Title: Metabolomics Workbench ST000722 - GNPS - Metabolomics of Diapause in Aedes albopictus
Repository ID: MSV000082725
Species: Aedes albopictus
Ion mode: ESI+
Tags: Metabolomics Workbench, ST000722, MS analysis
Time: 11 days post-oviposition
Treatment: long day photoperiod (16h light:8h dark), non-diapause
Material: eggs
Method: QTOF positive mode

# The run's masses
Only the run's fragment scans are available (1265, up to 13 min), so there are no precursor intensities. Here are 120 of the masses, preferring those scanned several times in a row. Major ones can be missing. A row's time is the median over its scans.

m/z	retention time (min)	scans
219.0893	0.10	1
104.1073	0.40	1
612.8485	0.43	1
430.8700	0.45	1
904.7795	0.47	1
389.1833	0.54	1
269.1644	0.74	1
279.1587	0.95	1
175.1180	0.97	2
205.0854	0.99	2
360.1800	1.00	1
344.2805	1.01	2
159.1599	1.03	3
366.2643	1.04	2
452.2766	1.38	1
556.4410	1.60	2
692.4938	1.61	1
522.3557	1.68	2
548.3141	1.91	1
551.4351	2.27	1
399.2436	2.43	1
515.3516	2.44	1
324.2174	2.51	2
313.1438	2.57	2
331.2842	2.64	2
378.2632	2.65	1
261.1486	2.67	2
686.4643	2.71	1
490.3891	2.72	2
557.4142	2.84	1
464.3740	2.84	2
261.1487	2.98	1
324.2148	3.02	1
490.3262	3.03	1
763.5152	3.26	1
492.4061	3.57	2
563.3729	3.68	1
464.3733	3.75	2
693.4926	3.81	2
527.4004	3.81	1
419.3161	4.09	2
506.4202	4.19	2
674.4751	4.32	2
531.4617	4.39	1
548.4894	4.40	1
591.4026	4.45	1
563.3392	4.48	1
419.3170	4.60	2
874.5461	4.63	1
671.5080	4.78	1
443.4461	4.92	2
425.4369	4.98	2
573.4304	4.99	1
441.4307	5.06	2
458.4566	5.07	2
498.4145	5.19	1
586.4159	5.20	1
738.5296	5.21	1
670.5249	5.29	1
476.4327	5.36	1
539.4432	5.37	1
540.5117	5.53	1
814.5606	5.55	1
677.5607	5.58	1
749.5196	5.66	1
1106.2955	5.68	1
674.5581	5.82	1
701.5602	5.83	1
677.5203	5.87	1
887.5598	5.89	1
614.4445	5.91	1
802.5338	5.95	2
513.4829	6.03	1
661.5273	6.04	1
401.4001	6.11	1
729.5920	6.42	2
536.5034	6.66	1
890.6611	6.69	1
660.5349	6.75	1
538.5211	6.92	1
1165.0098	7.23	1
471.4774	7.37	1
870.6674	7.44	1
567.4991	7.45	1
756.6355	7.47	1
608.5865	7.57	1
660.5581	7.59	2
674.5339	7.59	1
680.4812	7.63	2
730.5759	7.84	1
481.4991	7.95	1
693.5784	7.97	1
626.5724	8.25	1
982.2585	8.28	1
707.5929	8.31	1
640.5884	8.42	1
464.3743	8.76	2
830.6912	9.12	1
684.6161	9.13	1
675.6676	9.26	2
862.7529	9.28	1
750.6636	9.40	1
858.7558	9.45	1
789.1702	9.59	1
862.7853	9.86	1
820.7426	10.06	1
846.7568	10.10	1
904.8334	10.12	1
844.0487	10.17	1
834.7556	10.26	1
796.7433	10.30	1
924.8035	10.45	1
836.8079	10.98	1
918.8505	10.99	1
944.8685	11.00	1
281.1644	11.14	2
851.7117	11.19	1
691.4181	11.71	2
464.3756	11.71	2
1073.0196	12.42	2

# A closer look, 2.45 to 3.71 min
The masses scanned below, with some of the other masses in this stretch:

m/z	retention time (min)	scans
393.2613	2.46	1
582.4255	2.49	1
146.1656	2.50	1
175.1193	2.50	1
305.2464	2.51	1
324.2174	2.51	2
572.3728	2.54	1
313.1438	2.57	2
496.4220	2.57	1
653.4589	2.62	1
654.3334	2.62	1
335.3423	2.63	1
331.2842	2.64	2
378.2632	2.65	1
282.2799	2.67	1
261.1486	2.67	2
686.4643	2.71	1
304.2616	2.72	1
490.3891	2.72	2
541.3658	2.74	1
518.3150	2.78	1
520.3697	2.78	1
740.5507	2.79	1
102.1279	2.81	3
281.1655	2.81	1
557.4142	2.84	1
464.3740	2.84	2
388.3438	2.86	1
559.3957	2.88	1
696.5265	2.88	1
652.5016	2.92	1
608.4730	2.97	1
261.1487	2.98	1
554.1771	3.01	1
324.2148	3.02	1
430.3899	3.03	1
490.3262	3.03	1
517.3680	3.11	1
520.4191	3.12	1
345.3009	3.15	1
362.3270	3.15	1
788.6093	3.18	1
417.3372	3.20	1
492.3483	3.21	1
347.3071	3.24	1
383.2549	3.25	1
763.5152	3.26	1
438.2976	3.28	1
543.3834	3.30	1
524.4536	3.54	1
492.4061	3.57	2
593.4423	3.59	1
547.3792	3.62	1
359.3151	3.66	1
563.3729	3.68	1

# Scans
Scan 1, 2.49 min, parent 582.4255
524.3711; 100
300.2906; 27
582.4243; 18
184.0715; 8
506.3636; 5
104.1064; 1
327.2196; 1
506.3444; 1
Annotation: Candidate ion formulas, none certain: C35H56N3O4+, score 0.08. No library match.

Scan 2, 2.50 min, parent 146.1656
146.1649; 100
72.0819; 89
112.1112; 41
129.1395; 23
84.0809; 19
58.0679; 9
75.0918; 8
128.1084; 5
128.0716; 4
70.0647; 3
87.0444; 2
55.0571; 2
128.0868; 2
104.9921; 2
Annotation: [M+H]+ of spermidine (C7H19N3); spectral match. NCCCCNCCCN Regioisomers cannot be ruled out by MS2. Compound class: Organic nitrogen compounds / Organonitrogen compounds.
Peak assignments:
  72.0819 C4H10N+ (loss of C3H10N2)
  75.0918 C3H11N2+ (loss of C4H9N)
  129.1395 C7H17N2+ (loss of NH3)
  146.1649 C7H20N3+ precursor

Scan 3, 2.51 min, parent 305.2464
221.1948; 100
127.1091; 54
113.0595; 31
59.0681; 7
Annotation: Tentative composition C18H34NaO2+. This ion alone may not settle the call.

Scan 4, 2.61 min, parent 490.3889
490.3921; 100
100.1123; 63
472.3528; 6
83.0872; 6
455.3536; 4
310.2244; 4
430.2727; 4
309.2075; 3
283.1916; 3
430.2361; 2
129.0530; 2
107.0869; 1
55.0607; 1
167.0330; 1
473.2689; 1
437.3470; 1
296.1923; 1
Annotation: Fragments with one fitting formula: 100.1123 C6H14N+. Candidate ion formulas, none certain: C30H52NO4+, score 0.47. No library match.

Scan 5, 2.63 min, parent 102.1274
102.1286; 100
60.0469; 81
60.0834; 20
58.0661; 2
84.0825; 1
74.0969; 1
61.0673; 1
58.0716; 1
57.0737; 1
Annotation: Tentative composition C6H16N+.

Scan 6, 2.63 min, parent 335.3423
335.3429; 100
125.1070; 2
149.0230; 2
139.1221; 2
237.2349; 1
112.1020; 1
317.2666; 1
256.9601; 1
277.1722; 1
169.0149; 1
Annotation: Tentative composition C22H43N2+.

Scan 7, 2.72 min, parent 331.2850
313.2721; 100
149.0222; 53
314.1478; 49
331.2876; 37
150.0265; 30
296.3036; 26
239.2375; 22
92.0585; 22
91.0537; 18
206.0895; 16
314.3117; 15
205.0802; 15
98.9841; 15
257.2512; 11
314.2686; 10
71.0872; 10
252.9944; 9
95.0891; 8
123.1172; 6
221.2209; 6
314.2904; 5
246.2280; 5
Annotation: Likely the lipid MG 16:0 (C19H38O4, [M+H]+).

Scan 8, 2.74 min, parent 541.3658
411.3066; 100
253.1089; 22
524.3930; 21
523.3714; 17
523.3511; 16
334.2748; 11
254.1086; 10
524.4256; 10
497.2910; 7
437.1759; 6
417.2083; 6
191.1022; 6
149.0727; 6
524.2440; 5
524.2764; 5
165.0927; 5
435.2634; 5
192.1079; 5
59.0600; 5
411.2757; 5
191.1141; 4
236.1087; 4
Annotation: Likely formula C29H52N2O5S ([M+H]+, ion C29H53N2O5S+). Estimated probability 0.83. Likely class: Fatty Acyls. This scan alone may not settle the call.
Peak assignments:
  59.0600 C2H7N2+
  191.1022 C7H15N2O4+
  253.1089 C10H21O5S+
Possible structures for C29H52N2O5S [M+H]+ (probability):
  16% CCCCCC=CCC=CCCCCCCCC(=O)SCCNC(=O)CCNC(=O)C(O)C(C)(C)CO (in silico)
  84% none of these

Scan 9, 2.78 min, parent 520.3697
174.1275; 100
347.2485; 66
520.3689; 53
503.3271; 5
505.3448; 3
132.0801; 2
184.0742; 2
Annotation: The ion is C36H46N3+. Estimated probability 0.98.
Peak assignments:
  174.1275 C12H16N+
  347.2485 C24H31N2+
  520.3689 C36H46N3+ precursor

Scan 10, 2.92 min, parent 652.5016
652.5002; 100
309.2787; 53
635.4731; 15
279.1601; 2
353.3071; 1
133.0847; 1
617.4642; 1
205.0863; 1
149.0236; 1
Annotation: Likely formula C34H66O10 ([M+NH4]+, ion C34H70NO10+). Estimated probability 0.99.
Peak assignments:
  309.2787 C20H37O2+
  635.4731 C34H67O10+ (loss of NH3)
  652.5002 C34H70NO10+ precursor
Possible structures for C34H66O10 [M+NH4]+ (probability):
  46% CCCCCCCCC=CCCCCCCCC(=O)OCCOCCOCCOCCOCCOCCOCCOCCO
  54% none of these

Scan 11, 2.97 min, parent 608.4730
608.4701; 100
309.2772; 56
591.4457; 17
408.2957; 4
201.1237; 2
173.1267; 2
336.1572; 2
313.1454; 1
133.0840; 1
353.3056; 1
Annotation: Likely formula C32H62O9 ([M+NH4]+, ion C32H66NO9+). Estimated probability 0.99. Likely class: Fatty Acyls.
Peak assignments:
  309.2772 C20H37O2+
  408.2957 C20H42NO7+
  591.4457 C32H63O9+ (loss of NH3)
  608.4701 C32H66NO9+ precursor
Possible structures for C32H62O9 [M+NH4]+ (probability):
  16% CCCCCCCCC=CCCCCCCCC(=O)OCCOCCOCCOCCOCCOCCOCCO (in silico)
  84% none of these

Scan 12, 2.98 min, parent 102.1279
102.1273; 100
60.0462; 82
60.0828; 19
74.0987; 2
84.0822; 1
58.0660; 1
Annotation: Tentative composition C6H16N+.

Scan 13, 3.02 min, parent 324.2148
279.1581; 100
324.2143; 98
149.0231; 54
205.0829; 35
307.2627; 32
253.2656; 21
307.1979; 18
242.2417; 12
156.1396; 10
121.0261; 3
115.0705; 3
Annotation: Tentative composition C18H30NO4+. This scan alone may not settle the call. Estimated probability 0.69.
Peak assignments:
  149.0231 C8H5O3+
  279.1581 C16H23O4+ (loss of C2H7N)
  324.2143 C18H30NO4+ precursor

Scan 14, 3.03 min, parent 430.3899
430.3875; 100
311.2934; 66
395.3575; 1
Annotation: Tentative composition C25H52NO4+. Estimated probability 0.90.
Peak assignments:
  311.2934 C20H39O2+
  430.3875 C25H52NO4+ precursor

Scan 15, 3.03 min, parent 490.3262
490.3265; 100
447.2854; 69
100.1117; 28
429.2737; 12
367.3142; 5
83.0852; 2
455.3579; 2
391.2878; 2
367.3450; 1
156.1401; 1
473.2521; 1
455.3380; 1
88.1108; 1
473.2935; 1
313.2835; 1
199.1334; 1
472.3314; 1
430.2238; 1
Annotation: Likely the lipid LPE O-18:0 (C23H50NO6P, [M+Na]+). Estimated probability 0.79.
Peak assignments:
  100.1117 C6H14N+
  429.2737 C21H43NaO5P+ (loss of C2H7NO)
  447.2854 C21H45NaO6P+ (loss of C2H5N)
  490.3265 C23H50NNaO6P+ precursor

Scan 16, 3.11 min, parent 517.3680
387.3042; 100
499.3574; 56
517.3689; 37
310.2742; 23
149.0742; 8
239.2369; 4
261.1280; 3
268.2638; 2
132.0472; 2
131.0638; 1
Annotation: Likely formula C27H52N2O5S ([M+H]+, ion C27H53N2O5S+). Estimated probability 0.95. Likely class: Fatty Acyls.
Peak assignments:
  149.0742 C5H13N2OS+
  310.2742 C19H36NO2+
  387.3042 C21H43N2O2S+
  499.3574 C27H51N2O4S+ (loss of H2O)
  517.3689 C27H53N2O5S+ precursor
Possible structures for C27H52N2O5S [M+H]+ (probability):
  17% CCCCCCCCCCCCCCCC(=O)SCCNC(=O)CCNC(=O)C(O)C(C)(C)CO (in silico)
  83% none of these

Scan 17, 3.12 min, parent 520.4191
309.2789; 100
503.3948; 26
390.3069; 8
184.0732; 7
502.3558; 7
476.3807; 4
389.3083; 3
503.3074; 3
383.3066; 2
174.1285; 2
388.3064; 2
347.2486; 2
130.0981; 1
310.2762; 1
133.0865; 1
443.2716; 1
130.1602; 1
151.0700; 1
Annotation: Likely formula C28H54O7 ([M+NH4]+, ion C28H58NO7+).

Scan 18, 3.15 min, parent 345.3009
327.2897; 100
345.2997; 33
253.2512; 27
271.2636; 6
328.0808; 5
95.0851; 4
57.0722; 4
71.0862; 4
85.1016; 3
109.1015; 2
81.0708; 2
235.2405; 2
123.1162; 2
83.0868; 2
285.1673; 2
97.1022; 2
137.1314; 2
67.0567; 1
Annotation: The ion is C20H41O4+. Estimated probability 1.00. Likely class: Glycerolipids.
Peak assignments:
  253.2512 C17H33O+ (loss of C3H8O3)
  271.2636 C17H35O2+ (loss of C3H6O2)
  327.2897 C20H39O3+ (loss of H2O)
  345.2997 C20H41O4+ precursor

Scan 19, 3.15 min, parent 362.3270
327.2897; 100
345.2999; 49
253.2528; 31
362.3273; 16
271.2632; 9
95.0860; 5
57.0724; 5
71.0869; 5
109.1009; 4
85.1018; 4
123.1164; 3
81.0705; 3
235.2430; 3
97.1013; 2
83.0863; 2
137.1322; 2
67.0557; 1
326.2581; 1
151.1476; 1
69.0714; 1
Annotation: Likely the lipid MG 17:0 (C20H40O4, [M+NH4]+). Estimated probability 0.83.
Peak assignments:
  95.0860 C7H11+
  253.2528 C17H33O+
  271.2632 C17H35O2+ (loss of C3H9NO2)
  327.2897 C20H39O3+ (loss of H2O + NH3)
  345.2999 C20H41O4+ (loss of NH3)
  362.3273 C20H44NO4+ precursor

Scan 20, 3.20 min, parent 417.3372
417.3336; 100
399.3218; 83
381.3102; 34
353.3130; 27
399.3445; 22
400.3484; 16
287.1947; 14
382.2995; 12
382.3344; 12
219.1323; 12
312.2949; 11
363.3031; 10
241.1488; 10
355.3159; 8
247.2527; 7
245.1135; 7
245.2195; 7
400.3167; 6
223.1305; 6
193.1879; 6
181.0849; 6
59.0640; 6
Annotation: The ion is C27H45O3+.

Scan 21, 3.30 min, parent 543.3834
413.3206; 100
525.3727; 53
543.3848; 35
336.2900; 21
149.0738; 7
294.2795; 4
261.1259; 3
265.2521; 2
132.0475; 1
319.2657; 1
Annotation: Likely formula C29H54N2O5S ([M+H]+, ion C29H55N2O5S+). Estimated probability 0.95. Likely class: Fatty Acyls.
Peak assignments:
  149.0738 C5H13N2OS+
  294.2795 C19H36NO+
  336.2900 C21H38NO2+
  525.3727 C29H53N2O4S+ (loss of H2O)
  543.3848 C29H55N2O5S+ precursor
Possible structures for C29H54N2O5S [M+H]+ (probability):
  17% CCCCCCCCC=CCCCCCCCC(=O)SCCNC(=O)CCNC(=O)C(O)C(C)(C)CO (in silico)
  83% none of these

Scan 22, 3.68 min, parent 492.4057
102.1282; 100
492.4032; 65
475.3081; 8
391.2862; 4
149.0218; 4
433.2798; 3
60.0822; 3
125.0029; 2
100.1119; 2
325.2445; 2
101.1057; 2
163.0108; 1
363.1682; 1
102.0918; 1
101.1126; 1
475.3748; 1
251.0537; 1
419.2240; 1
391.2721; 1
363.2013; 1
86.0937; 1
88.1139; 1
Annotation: Tentative composition C30H54NO4+. This spectrum alone may not be enough to confirm it. Estimated probability 0.57.
Peak assignments:
  391.2862 C24H39O4+
  492.4032 C30H54NO4+ precursor

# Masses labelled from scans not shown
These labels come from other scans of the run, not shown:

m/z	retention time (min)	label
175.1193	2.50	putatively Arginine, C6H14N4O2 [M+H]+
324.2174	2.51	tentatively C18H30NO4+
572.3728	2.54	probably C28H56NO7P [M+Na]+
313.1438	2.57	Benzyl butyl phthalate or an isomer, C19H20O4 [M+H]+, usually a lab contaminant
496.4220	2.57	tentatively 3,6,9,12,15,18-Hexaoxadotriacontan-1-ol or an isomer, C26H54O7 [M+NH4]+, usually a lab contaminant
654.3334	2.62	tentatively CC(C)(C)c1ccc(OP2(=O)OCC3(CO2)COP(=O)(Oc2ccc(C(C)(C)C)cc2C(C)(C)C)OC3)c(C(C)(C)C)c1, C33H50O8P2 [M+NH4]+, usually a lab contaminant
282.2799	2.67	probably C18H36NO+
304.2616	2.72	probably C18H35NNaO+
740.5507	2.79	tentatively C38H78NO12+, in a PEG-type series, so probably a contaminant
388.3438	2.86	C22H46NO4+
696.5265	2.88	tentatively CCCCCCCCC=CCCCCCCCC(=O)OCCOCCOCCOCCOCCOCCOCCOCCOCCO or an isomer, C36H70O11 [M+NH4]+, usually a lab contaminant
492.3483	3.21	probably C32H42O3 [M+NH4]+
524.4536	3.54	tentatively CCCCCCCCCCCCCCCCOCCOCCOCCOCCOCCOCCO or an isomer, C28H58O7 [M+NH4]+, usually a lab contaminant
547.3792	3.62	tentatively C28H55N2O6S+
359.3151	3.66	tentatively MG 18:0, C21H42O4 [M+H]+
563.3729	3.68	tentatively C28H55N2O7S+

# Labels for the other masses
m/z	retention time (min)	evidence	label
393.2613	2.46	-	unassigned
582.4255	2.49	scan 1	unassigned
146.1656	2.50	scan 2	putatively spermidine, C7H19N3 [M+H]+
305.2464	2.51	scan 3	tentatively C18H34NaO2+
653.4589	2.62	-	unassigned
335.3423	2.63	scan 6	tentatively C22H43N2+
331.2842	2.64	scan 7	likely MG 16:0, C19H38O4 [M+H]+
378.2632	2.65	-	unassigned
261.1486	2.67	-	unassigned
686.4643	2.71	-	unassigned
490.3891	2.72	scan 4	unassigned
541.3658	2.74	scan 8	probably C29H52N2O5S [M+H]+
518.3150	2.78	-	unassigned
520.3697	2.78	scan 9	C36H46N3+
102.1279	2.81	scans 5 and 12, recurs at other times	tentatively C6H16N+ (perhaps background, or a peak's tail)
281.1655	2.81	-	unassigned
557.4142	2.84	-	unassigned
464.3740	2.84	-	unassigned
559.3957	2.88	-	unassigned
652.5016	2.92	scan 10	probably C34H66O10 [M+NH4]+, in a PEG-type series, so probably a contaminant
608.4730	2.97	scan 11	probably C32H62O9 [M+NH4]+, in a PEG-type series, so probably a contaminant
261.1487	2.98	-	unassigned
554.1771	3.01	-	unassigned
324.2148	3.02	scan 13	tentatively C18H30NO4+
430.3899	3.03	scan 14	tentatively C25H52NO4+
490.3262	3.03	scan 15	likely LPE O-18:0, C23H50NO6P [M+Na]+
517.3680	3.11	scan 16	probably C27H52N2O5S [M+H]+
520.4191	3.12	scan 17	probably C28H54O7 [M+NH4]+, in a PEG-type series, so probably a contaminant
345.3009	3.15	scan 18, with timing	probably [M+H]+ of the molecule that gives 362.3270 (likely MG 17:0)
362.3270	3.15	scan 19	likely MG 17:0, C20H40O4 [M+NH4]+
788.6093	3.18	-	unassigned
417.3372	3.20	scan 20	probably C27H45O3+
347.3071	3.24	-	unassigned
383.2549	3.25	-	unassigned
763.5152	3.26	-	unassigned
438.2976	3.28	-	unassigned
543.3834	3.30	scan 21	probably C29H54N2O5S [M+H]+
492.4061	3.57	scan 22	tentatively C30H54NO4+
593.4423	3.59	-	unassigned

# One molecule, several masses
- At 3.15 min, 2 masses probably come from one molecule, likely MG 17:0 (C20H40O4): 362.3270 [M+NH4]+ and 345.3009 [M+H]+.